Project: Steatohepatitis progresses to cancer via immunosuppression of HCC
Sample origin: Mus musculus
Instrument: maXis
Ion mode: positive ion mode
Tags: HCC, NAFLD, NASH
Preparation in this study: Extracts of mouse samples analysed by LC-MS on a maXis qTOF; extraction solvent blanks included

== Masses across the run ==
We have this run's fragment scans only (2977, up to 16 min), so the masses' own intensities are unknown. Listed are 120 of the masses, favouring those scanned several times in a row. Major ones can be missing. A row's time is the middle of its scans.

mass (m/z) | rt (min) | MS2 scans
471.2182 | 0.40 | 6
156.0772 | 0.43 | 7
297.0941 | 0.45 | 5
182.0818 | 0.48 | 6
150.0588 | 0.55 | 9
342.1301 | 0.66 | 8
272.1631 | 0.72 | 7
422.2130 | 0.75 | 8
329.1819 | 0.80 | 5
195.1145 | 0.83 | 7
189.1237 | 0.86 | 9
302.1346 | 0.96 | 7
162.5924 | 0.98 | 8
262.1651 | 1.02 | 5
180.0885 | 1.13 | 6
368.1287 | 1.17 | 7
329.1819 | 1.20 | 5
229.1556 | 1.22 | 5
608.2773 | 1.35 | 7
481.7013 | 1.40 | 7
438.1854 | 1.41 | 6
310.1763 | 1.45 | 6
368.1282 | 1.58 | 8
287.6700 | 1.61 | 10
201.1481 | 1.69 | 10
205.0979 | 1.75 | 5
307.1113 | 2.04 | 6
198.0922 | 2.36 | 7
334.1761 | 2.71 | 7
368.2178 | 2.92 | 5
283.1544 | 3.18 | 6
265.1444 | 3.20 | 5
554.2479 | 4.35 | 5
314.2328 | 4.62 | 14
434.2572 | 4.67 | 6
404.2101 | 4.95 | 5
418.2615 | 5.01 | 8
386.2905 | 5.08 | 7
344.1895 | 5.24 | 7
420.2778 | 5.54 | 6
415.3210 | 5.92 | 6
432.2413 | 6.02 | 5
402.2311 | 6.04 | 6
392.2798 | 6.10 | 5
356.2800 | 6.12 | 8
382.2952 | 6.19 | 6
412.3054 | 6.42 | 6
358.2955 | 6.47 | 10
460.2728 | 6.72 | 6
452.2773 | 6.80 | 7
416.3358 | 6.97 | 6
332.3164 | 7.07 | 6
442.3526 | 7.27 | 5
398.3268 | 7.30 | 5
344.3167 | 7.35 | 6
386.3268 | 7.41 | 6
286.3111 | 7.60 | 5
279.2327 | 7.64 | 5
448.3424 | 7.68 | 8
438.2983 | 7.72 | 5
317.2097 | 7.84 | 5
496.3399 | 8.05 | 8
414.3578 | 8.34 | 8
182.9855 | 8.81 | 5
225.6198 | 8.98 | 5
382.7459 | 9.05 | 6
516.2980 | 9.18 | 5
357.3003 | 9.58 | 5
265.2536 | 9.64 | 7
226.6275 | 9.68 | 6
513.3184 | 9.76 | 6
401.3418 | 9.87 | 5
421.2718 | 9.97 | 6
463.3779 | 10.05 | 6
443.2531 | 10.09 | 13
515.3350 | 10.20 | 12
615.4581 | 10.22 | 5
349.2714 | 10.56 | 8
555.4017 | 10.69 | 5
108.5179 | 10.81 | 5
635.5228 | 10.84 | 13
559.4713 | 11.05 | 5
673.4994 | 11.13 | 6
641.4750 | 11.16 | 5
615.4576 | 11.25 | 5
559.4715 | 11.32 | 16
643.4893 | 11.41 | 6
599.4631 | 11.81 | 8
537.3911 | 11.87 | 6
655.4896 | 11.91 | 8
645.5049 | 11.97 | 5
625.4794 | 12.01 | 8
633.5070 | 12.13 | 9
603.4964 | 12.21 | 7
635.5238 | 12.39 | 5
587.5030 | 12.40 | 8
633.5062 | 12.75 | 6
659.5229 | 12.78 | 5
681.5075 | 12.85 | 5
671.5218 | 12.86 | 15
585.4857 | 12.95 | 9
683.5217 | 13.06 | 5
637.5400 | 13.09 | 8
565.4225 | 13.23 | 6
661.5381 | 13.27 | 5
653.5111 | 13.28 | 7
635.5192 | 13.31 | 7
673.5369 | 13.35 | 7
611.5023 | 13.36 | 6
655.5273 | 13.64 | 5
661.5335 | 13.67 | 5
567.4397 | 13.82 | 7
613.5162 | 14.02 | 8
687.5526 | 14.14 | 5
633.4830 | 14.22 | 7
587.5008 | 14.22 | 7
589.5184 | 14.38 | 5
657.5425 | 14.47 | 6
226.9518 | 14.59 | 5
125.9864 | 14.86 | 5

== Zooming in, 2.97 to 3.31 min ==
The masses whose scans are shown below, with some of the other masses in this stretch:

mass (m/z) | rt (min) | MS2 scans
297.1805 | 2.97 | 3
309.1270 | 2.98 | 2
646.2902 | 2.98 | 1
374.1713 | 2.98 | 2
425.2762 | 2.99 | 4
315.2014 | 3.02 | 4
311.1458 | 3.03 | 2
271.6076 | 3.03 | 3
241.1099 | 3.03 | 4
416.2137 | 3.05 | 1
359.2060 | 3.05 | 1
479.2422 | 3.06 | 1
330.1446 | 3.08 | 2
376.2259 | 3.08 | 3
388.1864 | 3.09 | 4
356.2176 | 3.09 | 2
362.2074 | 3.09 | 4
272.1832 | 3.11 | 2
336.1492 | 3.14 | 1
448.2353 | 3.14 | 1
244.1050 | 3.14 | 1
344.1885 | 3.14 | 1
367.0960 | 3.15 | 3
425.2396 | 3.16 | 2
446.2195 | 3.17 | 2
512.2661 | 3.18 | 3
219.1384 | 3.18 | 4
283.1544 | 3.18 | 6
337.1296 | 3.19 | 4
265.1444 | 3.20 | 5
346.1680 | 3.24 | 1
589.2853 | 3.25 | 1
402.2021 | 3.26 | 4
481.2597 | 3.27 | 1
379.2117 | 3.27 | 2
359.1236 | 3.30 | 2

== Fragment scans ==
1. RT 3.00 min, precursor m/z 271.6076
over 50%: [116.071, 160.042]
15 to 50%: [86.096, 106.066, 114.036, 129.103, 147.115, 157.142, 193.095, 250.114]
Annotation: No formula scored well. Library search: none.

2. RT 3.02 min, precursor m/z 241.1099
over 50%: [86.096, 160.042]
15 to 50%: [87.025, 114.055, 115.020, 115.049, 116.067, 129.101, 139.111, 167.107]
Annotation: Fragments with one fitting formula: 86.096 C5H12N+. No formula scored well. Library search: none.

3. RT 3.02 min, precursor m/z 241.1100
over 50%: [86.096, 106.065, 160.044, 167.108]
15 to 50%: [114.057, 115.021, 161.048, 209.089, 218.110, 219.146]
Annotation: Fragments with one fitting formula: 106.065 C7H8N+, 86.096 C5H12N+. No formula scored well. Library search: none.

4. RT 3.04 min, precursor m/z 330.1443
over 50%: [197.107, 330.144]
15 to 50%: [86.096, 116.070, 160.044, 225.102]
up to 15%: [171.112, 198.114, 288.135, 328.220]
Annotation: Likely formula C17H19N3O4 ([M+H]+, ion C17H20N3O4+).
Peaks: 330.144: C17H20N3O4+ precursor | 288.135: C15H18N3O3+ | 225.102: C14H13N2O+ | 198.114: C13H14N2+• | 197.107: C13H13N2+ | 171.112: C8H15N2O2+ | 116.070: C5H10NO2+ | 86.096: C5H12N+

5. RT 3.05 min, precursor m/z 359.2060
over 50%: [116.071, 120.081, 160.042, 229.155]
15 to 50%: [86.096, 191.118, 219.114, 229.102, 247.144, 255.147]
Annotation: Fragments with one fitting formula: 120.081 C8H10N+, 116.071 C5H10NO2+, 86.096 C5H12N+. No formula scored well. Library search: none.

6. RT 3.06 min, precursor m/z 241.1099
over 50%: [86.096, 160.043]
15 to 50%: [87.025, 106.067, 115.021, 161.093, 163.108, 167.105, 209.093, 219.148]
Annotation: Fragments with one fitting formula: 86.096 C5H12N+. No formula scored well. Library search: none.

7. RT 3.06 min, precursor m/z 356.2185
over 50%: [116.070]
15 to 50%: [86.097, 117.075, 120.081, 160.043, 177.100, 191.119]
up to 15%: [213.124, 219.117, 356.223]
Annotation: Likely formula C17H29N3O5 ([M+H]+, ion C17H30N3O5+). Likely class: Carboxylic acids and derivatives.
Peaks: 213.124: C10H17N2O3+ | 191.119: C11H15N2O+ | 120.081: C8H10N+ | 116.070: C5H10NO2+ | 86.097: C5H12N+

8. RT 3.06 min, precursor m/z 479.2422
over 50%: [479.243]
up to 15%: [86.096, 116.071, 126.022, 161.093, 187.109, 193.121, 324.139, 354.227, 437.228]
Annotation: Fragments with one fitting formula: 116.071 C5H10NO2+, 86.096 C5H12N+. No formula scored well. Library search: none.

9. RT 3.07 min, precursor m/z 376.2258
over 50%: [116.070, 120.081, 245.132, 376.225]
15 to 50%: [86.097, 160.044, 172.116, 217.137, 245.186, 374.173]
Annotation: Likely formula C20H29N3O4 ([M+H]+, ion C20H30N3O4+). This scan alone may not settle the call.
Structure candidates for C20H29N3O4 [M+H]+, most likely first: Phe-Pro-Ile, CCC(C)C(NC(=O)C1CCCN1C(=O)C(N)Cc1ccccc1)C(=O)O, p=15% | CC(C)C(NC(=O)C1CCN(C(=O)C(N)Cc2ccccc2)CC1)C(=O)O, p=12% | none of these, p=73%
Peaks: 376.225: C20H30N3O4+ precursor | 245.186: C12H25N2O3+ | 245.132: C19H17+ | 120.081: C8H10N+ | 116.070: C5H10NO2+ | 86.097: C5H12N+

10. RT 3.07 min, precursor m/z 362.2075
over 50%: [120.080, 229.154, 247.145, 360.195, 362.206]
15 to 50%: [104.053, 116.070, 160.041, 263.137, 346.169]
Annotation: Likely formula C19H27N3O4 ([M+H]+, ion C19H28N3O4+).
Structure candidates for C19H27N3O4 [M+H]+, most likely first: Val-Phe-Pro, CC(C)C(N)C(=O)NC(Cc1ccccc1)C(=O)N1CCCC1C(=O)O, p=8% | Phe-Val-Pro, CC(C)C(NC(=O)C(N)Cc1ccccc1)C(=O)N1CCCC1C(=O)O, p=7% | CCCC(N)C(=O)NC(Cc1ccccc1)C(=O)N1CCCC1C(=O)O (in silico), p=3% | none of these, p=82%
Peaks: 362.206: C19H28N3O4+ precursor | 247.145: C14H19N2O2+ | 229.154: C11H21N2O3+ | 120.080: C8H10N+ | 116.070: C5H10NO2+

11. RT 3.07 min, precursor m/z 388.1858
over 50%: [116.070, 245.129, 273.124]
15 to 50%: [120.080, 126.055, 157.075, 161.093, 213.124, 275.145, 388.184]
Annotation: Likely formula C20H25N3O5 ([M+H]+, ion C20H26N3O5+).
Peaks: 388.184: C20H26N3O5+ precursor | 273.124: C15H17N2O3+ | 245.129: C14H17N2O2+ | 213.124: C10H17N2O3+ | 161.093: C6H13N2O3+ | 126.055: C6H8NO2+ | 116.070: C5H10NO2+

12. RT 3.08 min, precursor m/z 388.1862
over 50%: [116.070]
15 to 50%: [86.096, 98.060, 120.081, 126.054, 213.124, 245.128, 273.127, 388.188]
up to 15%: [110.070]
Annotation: Likely formula C20H25N3O5 ([M+H]+, ion C20H26N3O5+). Likely class: Carboxylic acids and derivatives.
Structure candidates for C20H25N3O5 [M+H]+, most likely first: O=CN1CCCC1C(=O)NC(Cc1ccccc1)C(=O)N1CCCC1C(=O)O (in silico), p=20% | none of these, p=80%
Peaks: 388.188: C20H26N3O5+ precursor | 273.127: C18H15N3+• | 245.128: C14H17N2O2+ | 213.124: C10H17N2O3+ | 126.054: C6H8NO2+ | 120.081: C8H10N+ | 116.070: C5H10NO2+ | 98.060: C5H8NO+ | 86.096: C5H12N+

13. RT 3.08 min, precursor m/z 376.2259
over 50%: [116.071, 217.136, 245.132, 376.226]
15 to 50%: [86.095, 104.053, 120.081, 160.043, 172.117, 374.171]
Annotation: Ion formula probably C17H34N3O4S+.
Structure candidates for C17H33N3O4S [M+H]+, most likely first: Met-Ile-Leu, CCC(C)C(NC(=O)C(N)CCSC)C(=O)NC(CC(C)C)C(=O)O, p=9% | Met-Leu-Leu, CSCCC(N)C(=O)NC(CC(C)C)C(=O)NC(CC(C)C)C(=O)O, p=7% | Leu-Met-Ile, CCC(C)C(NC(=O)C(CCSC)NC(=O)C(N)CC(C)C)C(=O)O, p=7% | Met-Ile-Ile, CCC(C)C(NC(=O)C(NC(=O)C(N)CCSC)C(C)CC)C(=O)O, p=7% | Ile-Met-Leu, CCC(C)C(N)C(=O)NC(CCSC)C(=O)NC(CC(C)C)C(=O)O, p=6% | none of these, p=64%
Peaks: 376.226: C17H34N3O4S+ precursor | 245.132: C11H21N2O2S+ | 217.136: C10H21N2OS+ | 172.117: C9H18NS+ | 160.043: C6H10NO2S+ | 120.081: C8H10N+ | 116.071: C5H10NO2+ | 104.053: C4H10NS+ | 86.095: C5H12N+

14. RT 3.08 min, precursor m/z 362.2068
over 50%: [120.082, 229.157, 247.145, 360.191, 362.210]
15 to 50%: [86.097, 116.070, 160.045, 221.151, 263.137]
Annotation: Likely formula C19H27N3O4 ([M+H]+, ion C19H28N3O4+).
Peaks: 362.210: C19H28N3O4+ precursor | 247.145: C14H19N2O2+ | 229.157: C14H19N3+• | 221.151: C9H21N2O4+ | 120.082: C8H10N+ | 116.070: C5H10NO2+ | 86.097: C5H12N+

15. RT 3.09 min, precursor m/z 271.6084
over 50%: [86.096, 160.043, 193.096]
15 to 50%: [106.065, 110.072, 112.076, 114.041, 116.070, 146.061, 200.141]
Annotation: No formula scored well. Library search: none.

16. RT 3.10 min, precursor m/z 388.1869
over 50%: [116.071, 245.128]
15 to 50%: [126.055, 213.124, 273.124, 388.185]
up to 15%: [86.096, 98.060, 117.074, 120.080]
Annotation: Likely formula C20H25N3O5 ([M+H]+, ion C20H26N3O5+). Likely class: Carboxylic acids and derivatives.
Structure candidates for C20H25N3O5 [M+H]+, most likely first: O=CN1CCCC1C(=O)NC(Cc1ccccc1)C(=O)N1CCCC1C(=O)O (in silico), p=20% | none of these, p=80%
Peaks: 388.185: C20H26N3O5+ precursor | 273.124: C15H17N2O3+ | 245.128: C14H17N2O2+ | 213.124: C10H17N2O3+ | 126.055: C6H8NO2+ | 120.080: C8H10N+ | 116.071: C5H10NO2+ | 98.060: C5H8NO+ | 86.096: C5H12N+

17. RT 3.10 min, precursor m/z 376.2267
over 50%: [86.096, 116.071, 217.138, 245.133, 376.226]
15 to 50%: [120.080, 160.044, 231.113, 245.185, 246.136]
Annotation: Ion formula probably C17H34N3O4S+.
Structure candidates for C17H33N3O4S [M+H]+, most likely first: Met-Ile-Leu, CCC(C)C(NC(=O)C(N)CCSC)C(=O)NC(CC(C)C)C(=O)O, p=14% | Met-Leu-Leu, CSCCC(N)C(=O)NC(CC(C)C)C(=O)NC(CC(C)C)C(=O)O, p=8% | Ile-Met-Leu, CCC(C)C(N)C(=O)NC(CCSC)C(=O)NC(CC(C)C)C(=O)O, p=8% | Met-Ile-Ile, CCC(C)C(NC(=O)C(NC(=O)C(N)CCSC)C(C)CC)C(=O)O, p=8% | Leu-Met-Ile, CCC(C)C(NC(=O)C(CCSC)NC(=O)C(N)CC(C)C)C(=O)O, p=6% | none of these, p=56%
Peaks: 376.226: C17H34N3O4S+ precursor | 245.185: C12H25N2O3+ | 245.133: C11H21N2O2S+ | 217.138: C10H21N2OS+ | 160.044: C6H10NO2S+ | 116.071: C5H10NO2+ | 86.096: C5H12N+

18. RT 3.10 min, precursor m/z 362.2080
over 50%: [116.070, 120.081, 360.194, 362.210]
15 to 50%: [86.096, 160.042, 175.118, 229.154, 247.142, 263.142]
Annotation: Likely formula C19H27N3O4 ([M+H]+, ion C19H28N3O4+).
Structure candidates for C19H27N3O4 [M+H]+, most likely first: Val-Phe-Pro, CC(C)C(N)C(=O)NC(Cc1ccccc1)C(=O)N1CCCC1C(=O)O, p=10% | Phe-Val-Pro, CC(C)C(NC(=O)C(N)Cc1ccccc1)C(=O)N1CCCC1C(=O)O, p=8% | CCCC(N)C(=O)NC(Cc1ccccc1)C(=O)N1CCCC1C(=O)O (in silico), p=4% | none of these, p=78%
Peaks: 362.210: C19H28N3O4+ precursor | 263.142: C17H17N3+• | 229.154: C11H21N2O3+ | 120.081: C8H10N+ | 116.070: C5H10NO2+ | 86.096: C5H12N+

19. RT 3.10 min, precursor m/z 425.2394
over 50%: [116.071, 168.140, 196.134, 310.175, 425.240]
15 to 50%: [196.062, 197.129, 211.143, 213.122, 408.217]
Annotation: Ion formula probably C20H33N4O6+.
Peaks: 425.240: C20H33N4O6+ precursor | 310.175: C15H24N3O4+ | 213.122: C10H17N2O3+ | 197.129: C10H17N2O2+ | 196.134: C11H18NO2+ | 196.062: C12H8N2O+• | 116.071: C5H10NO2+

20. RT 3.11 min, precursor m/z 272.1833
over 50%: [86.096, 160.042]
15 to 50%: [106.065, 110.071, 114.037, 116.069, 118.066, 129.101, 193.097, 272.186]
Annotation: Fragments with one fitting formula: 110.071 C5H8N3+, 86.096 C5H12N+. No formula scored well. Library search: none.

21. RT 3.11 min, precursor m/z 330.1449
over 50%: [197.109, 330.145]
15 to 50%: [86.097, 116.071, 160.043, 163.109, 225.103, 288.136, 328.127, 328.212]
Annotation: Likely formula C17H19N3O4 ([M+H]+, ion C17H20N3O4+).
Peaks: 330.145: C17H20N3O4+ precursor | 225.103: C14H13N2O+ | 197.109: C13H13N2+ | 116.071: C5H10NO2+ | 86.097: C5H12N+

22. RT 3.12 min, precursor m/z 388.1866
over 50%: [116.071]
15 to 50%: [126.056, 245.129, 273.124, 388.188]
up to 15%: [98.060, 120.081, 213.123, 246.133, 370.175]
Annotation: Likely formula C20H25N3O5 ([M+H]+, ion C20H26N3O5+). Likely class: Carboxylic acids and derivatives.
Structure candidates for C20H25N3O5 [M+H]+, most likely first: O=CN1CCCC1C(=O)NC(Cc1ccccc1)C(=O)N1CCCC1C(=O)O (in silico), p=20% | none of these, p=80%
Peaks: 388.188: C20H26N3O5+ precursor | 370.175: C20H24N3O4+ | 273.124: C15H17N2O3+ | 245.129: C14H17N2O2+ | 213.123: C10H17N2O3+ | 120.081: C8H10N+ | 116.071: C5H10NO2+ | 98.060: C5H8NO+

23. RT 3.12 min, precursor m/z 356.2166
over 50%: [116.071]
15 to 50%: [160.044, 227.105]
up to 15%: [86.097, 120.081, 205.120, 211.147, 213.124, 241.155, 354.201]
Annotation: Likely formula C17H29N3O5 ([M+H]+, ion C17H30N3O5+). Likely class: Carboxylic acids and derivatives.
Peaks: 241.155: C12H21N2O3+ | 213.124: C10H17N2O3+ | 120.081: C8H10N+ | 116.071: C5H10NO2+ | 86.097: C5H12N+

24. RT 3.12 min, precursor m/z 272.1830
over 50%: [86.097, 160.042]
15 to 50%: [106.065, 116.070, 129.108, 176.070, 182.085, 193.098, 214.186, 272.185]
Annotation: Fragments with one fitting formula: 86.097 C5H12N+. No formula scored well. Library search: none.

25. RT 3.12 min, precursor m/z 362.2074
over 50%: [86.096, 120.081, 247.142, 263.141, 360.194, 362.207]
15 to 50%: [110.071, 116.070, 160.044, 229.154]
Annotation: Likely formula C19H27N3O4 ([M+H]+, ion C19H28N3O4+).
Structure candidates for C19H27N3O4 [M+H]+, most likely first: Val-Phe-Pro, CC(C)C(N)C(=O)NC(Cc1ccccc1)C(=O)N1CCCC1C(=O)O, p=7% | CCCC(N)C(=O)NC(Cc1ccccc1)C(=O)N1CCCC1C(=O)O (in silico), p=5% | none of these, p=88%
Peaks: 362.207: C19H28N3O4+ precursor | 263.141: C17H17N3+• | 229.154: C11H21N2O3+ | 120.081: C8H10N+ | 116.070: C5H10NO2+ | 110.071: C5H8N3+ | 86.096: C5H12N+

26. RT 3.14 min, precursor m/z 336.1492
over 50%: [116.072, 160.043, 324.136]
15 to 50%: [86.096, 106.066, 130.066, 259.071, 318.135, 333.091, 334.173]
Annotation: Fragments with one fitting formula: 130.066 C9H8N+, 106.066 C7H8N+, 86.096 C5H12N+. No formula scored well. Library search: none.

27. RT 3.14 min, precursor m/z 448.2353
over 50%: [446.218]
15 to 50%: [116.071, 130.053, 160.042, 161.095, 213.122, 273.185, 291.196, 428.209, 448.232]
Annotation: Fragments with one fitting formula: 116.071 C5H10NO2+. No formula scored well. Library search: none.

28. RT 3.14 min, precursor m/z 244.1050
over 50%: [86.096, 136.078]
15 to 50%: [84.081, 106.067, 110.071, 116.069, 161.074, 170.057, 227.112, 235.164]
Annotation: Fragments with one fitting formula: 86.096 C5H12N+, 84.081 C5H10N+. No formula scored well. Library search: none.

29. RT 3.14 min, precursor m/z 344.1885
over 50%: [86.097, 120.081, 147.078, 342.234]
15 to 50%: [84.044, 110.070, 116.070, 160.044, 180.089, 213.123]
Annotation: Fragments with one fitting formula: 120.081 C8H10N+, 116.070 C5H10NO2+, 86.097 C5H12N+. No formula scored well. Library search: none.

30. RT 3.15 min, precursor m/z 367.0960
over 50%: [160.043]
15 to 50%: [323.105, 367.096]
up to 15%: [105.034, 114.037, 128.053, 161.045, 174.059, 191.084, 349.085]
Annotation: Likely formula C16H18N2O6S ([M+H]+, ion C16H19N2O6S+).
Structure candidates for C16H18N2O6S [M+H]+, most likely first: CC1(C)SC(C(NC(=O)C(=O)c2ccccc2)C(=O)O)NC1C(=O)O (in silico), p=15% | CC1(C)SC(C(=O)C(NC(=O)c2ccccc2)C(=O)O)NC1C(=O)O (in silico), p=6% | none of these, p=79%
Peaks: 367.096: C16H19N2O6S+ precursor | 349.085: C16H17N2O5S+ | 323.105: C15H19N2O4S+ | 174.059: C7H12NO2S+ | 160.043: C6H10NO2S+ | 128.053: C6H10NS+ | 114.037: C5H8NS+ | 105.034: C7H5O+

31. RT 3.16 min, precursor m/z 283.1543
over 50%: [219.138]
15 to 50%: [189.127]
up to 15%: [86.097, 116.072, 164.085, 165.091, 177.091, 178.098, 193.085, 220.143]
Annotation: Likely formula C15H22O5 ([M+H]+, ion C15H23O5+).
Peaks: 219.138: C14H19O2+ | 193.085: C11H13O3+ | 189.127: C13H17O+ | 177.091: C11H13O2+ | 165.091: C10H13O2+

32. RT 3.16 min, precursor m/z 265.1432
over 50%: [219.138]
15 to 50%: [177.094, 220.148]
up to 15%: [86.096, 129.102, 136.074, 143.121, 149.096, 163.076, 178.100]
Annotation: Appears at about the same time as scan 31, and the two masses fit one molecule, C15H22O5, as [M+H]+ there and [M+H-H2O]+ here. Without that clue: Mass differences fit CH2O2 to 219.138. Fragments with one fitting formula: 86.096 C5H12N+. No formula scored well. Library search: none.

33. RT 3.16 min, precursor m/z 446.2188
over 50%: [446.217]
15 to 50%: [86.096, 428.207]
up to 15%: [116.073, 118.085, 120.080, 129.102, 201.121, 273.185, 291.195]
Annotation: Mass differences fit H2O to 428.207. Fragments with one fitting formula: 86.096 C5H12N+. No formula scored well. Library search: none.

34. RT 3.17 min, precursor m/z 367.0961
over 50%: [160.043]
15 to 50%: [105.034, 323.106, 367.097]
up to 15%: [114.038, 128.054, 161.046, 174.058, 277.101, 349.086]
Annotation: Likely formula C16H18N2O6S ([M+H]+, ion C16H19N2O6S+).
Structure candidates for C16H18N2O6S [M+H]+, most likely first: CC1(C)SC(C(NC(=O)C(=O)c2ccccc2)C(=O)O)NC1C(=O)O (in silico), p=15% | CC1(C)SC(C(=O)C(NC(=O)c2ccccc2)C(=O)O)NC1C(=O)O (in silico), p=6% | none of these, p=79%
Peaks: 367.097: C16H19N2O6S+ precursor | 349.086: C16H17N2O5S+ | 323.106: C15H19N2O4S+ | 174.058: C7H12NO2S+ | 160.043: C6H10NO2S+ | 128.054: C6H10NS+ | 114.038: C5H8NS+ | 105.034: C7H5O+

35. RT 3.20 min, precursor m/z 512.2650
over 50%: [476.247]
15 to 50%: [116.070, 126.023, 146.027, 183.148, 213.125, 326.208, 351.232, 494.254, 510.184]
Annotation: Ion formula probably C26H42NO7S+. This scan alone may not settle the call.
Peaks: 494.254: C26H40NO6S+ | 476.247: C26H38NO5S+ | 351.232: C24H31O2+ | 146.027: C5H8NO2S+ | 126.023: C2H8NO3S+ | 116.070: C5H10NO2+

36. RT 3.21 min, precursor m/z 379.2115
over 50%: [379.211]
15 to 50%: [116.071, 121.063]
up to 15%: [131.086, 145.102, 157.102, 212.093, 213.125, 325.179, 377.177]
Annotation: Mass differences fit 3 H2O to 325.179. Fragments with one fitting formula: 157.102 C12H13+, 145.102 C11H13+, 131.086 C10H11+, 116.071 C5H10NO2+. No formula scored well. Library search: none.

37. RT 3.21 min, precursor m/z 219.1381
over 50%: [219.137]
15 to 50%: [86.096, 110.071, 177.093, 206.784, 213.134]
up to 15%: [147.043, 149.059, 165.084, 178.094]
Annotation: The ion at 110.071 would be the monomer if this is a proton-bound dimer. Fragments with one fitting formula: 86.096 C5H12N+. No formula scored well. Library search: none.

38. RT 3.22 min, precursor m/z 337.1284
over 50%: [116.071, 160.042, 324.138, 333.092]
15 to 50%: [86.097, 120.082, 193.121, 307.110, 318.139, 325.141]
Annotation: Fragments with one fitting formula: 120.082 C8H10N+, 116.071 C5H10NO2+, 86.097 C5H12N+. No formula scored well. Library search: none.

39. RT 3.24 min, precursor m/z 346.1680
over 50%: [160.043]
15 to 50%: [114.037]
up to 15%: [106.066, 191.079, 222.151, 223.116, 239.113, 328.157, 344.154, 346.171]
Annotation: Formula candidates: C16H28NO5S+ 0.47. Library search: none.

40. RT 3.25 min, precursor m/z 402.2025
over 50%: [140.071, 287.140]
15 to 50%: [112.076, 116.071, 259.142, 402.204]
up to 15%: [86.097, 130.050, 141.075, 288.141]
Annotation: Likely formula C21H27N3O5 ([M+H]+, ion C21H28N3O5+). Likely class: Polypeptides.
Structure candidates for C21H27N3O5 [M+H]+, most likely first: CC(=O)N1CCCC1C(=O)NC(Cc1ccccc1)C(=O)N1CCCC1C(=O)O (in silico), p=23% | none of these, p=77%
Peaks: 402.204: C21H28N3O5+ precursor | 287.140: C16H19N2O3+ | 140.071: C7H10NO2+ | 130.050: C5H8NO3+ | 116.071: C5H10NO2+ | 112.076: C6H10NO+ | 86.097: C5H12N+

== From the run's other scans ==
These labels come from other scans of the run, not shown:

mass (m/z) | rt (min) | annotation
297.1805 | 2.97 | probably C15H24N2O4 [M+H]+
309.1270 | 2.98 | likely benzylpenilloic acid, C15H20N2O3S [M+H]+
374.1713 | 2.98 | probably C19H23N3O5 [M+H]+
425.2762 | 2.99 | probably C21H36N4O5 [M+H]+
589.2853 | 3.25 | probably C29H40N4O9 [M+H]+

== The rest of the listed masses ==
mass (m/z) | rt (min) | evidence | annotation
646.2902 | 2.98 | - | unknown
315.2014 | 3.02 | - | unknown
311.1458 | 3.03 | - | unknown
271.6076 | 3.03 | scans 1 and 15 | unknown
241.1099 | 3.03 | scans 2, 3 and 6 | unknown
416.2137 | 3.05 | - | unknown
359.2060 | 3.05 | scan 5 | unknown
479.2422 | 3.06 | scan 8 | unknown
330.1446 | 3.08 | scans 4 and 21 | probably C17H19N3O4 [M+H]+
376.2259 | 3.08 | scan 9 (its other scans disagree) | probably C20H29N3O4 [M+H]+
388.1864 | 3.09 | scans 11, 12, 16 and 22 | probably C20H25N3O5 [M+H]+
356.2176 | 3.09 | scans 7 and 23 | probably C17H29N3O5 [M+H]+
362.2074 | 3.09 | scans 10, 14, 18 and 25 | probably C19H27N3O4 [M+H]+
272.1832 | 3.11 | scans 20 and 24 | unknown
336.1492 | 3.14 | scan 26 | unknown
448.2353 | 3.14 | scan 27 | unknown
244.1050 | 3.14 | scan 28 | unknown
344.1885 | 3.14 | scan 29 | unknown
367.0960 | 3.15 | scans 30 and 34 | probably C16H18N2O6S [M+H]+
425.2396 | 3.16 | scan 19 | tentatively C20H33N4O6+
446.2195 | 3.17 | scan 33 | unknown
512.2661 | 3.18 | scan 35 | tentatively C26H42NO7S+
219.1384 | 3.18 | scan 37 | unknown
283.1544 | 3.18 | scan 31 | probably C15H22O5 [M+H]+
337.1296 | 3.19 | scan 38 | unknown
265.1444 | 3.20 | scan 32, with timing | probably [M+H-H2O]+ of the molecule that gives 283.1544 (C15H22O5)
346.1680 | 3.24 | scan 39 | unknown
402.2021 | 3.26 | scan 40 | probably C21H27N3O5 [M+H]+
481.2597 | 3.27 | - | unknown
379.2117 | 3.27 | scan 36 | unknown
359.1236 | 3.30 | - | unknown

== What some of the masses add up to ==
- At 3.18 min, 2 masses probably come from one molecule, C15H22O5: 283.1544 [M+H]+ and 265.1444 [M+H-H2O]+.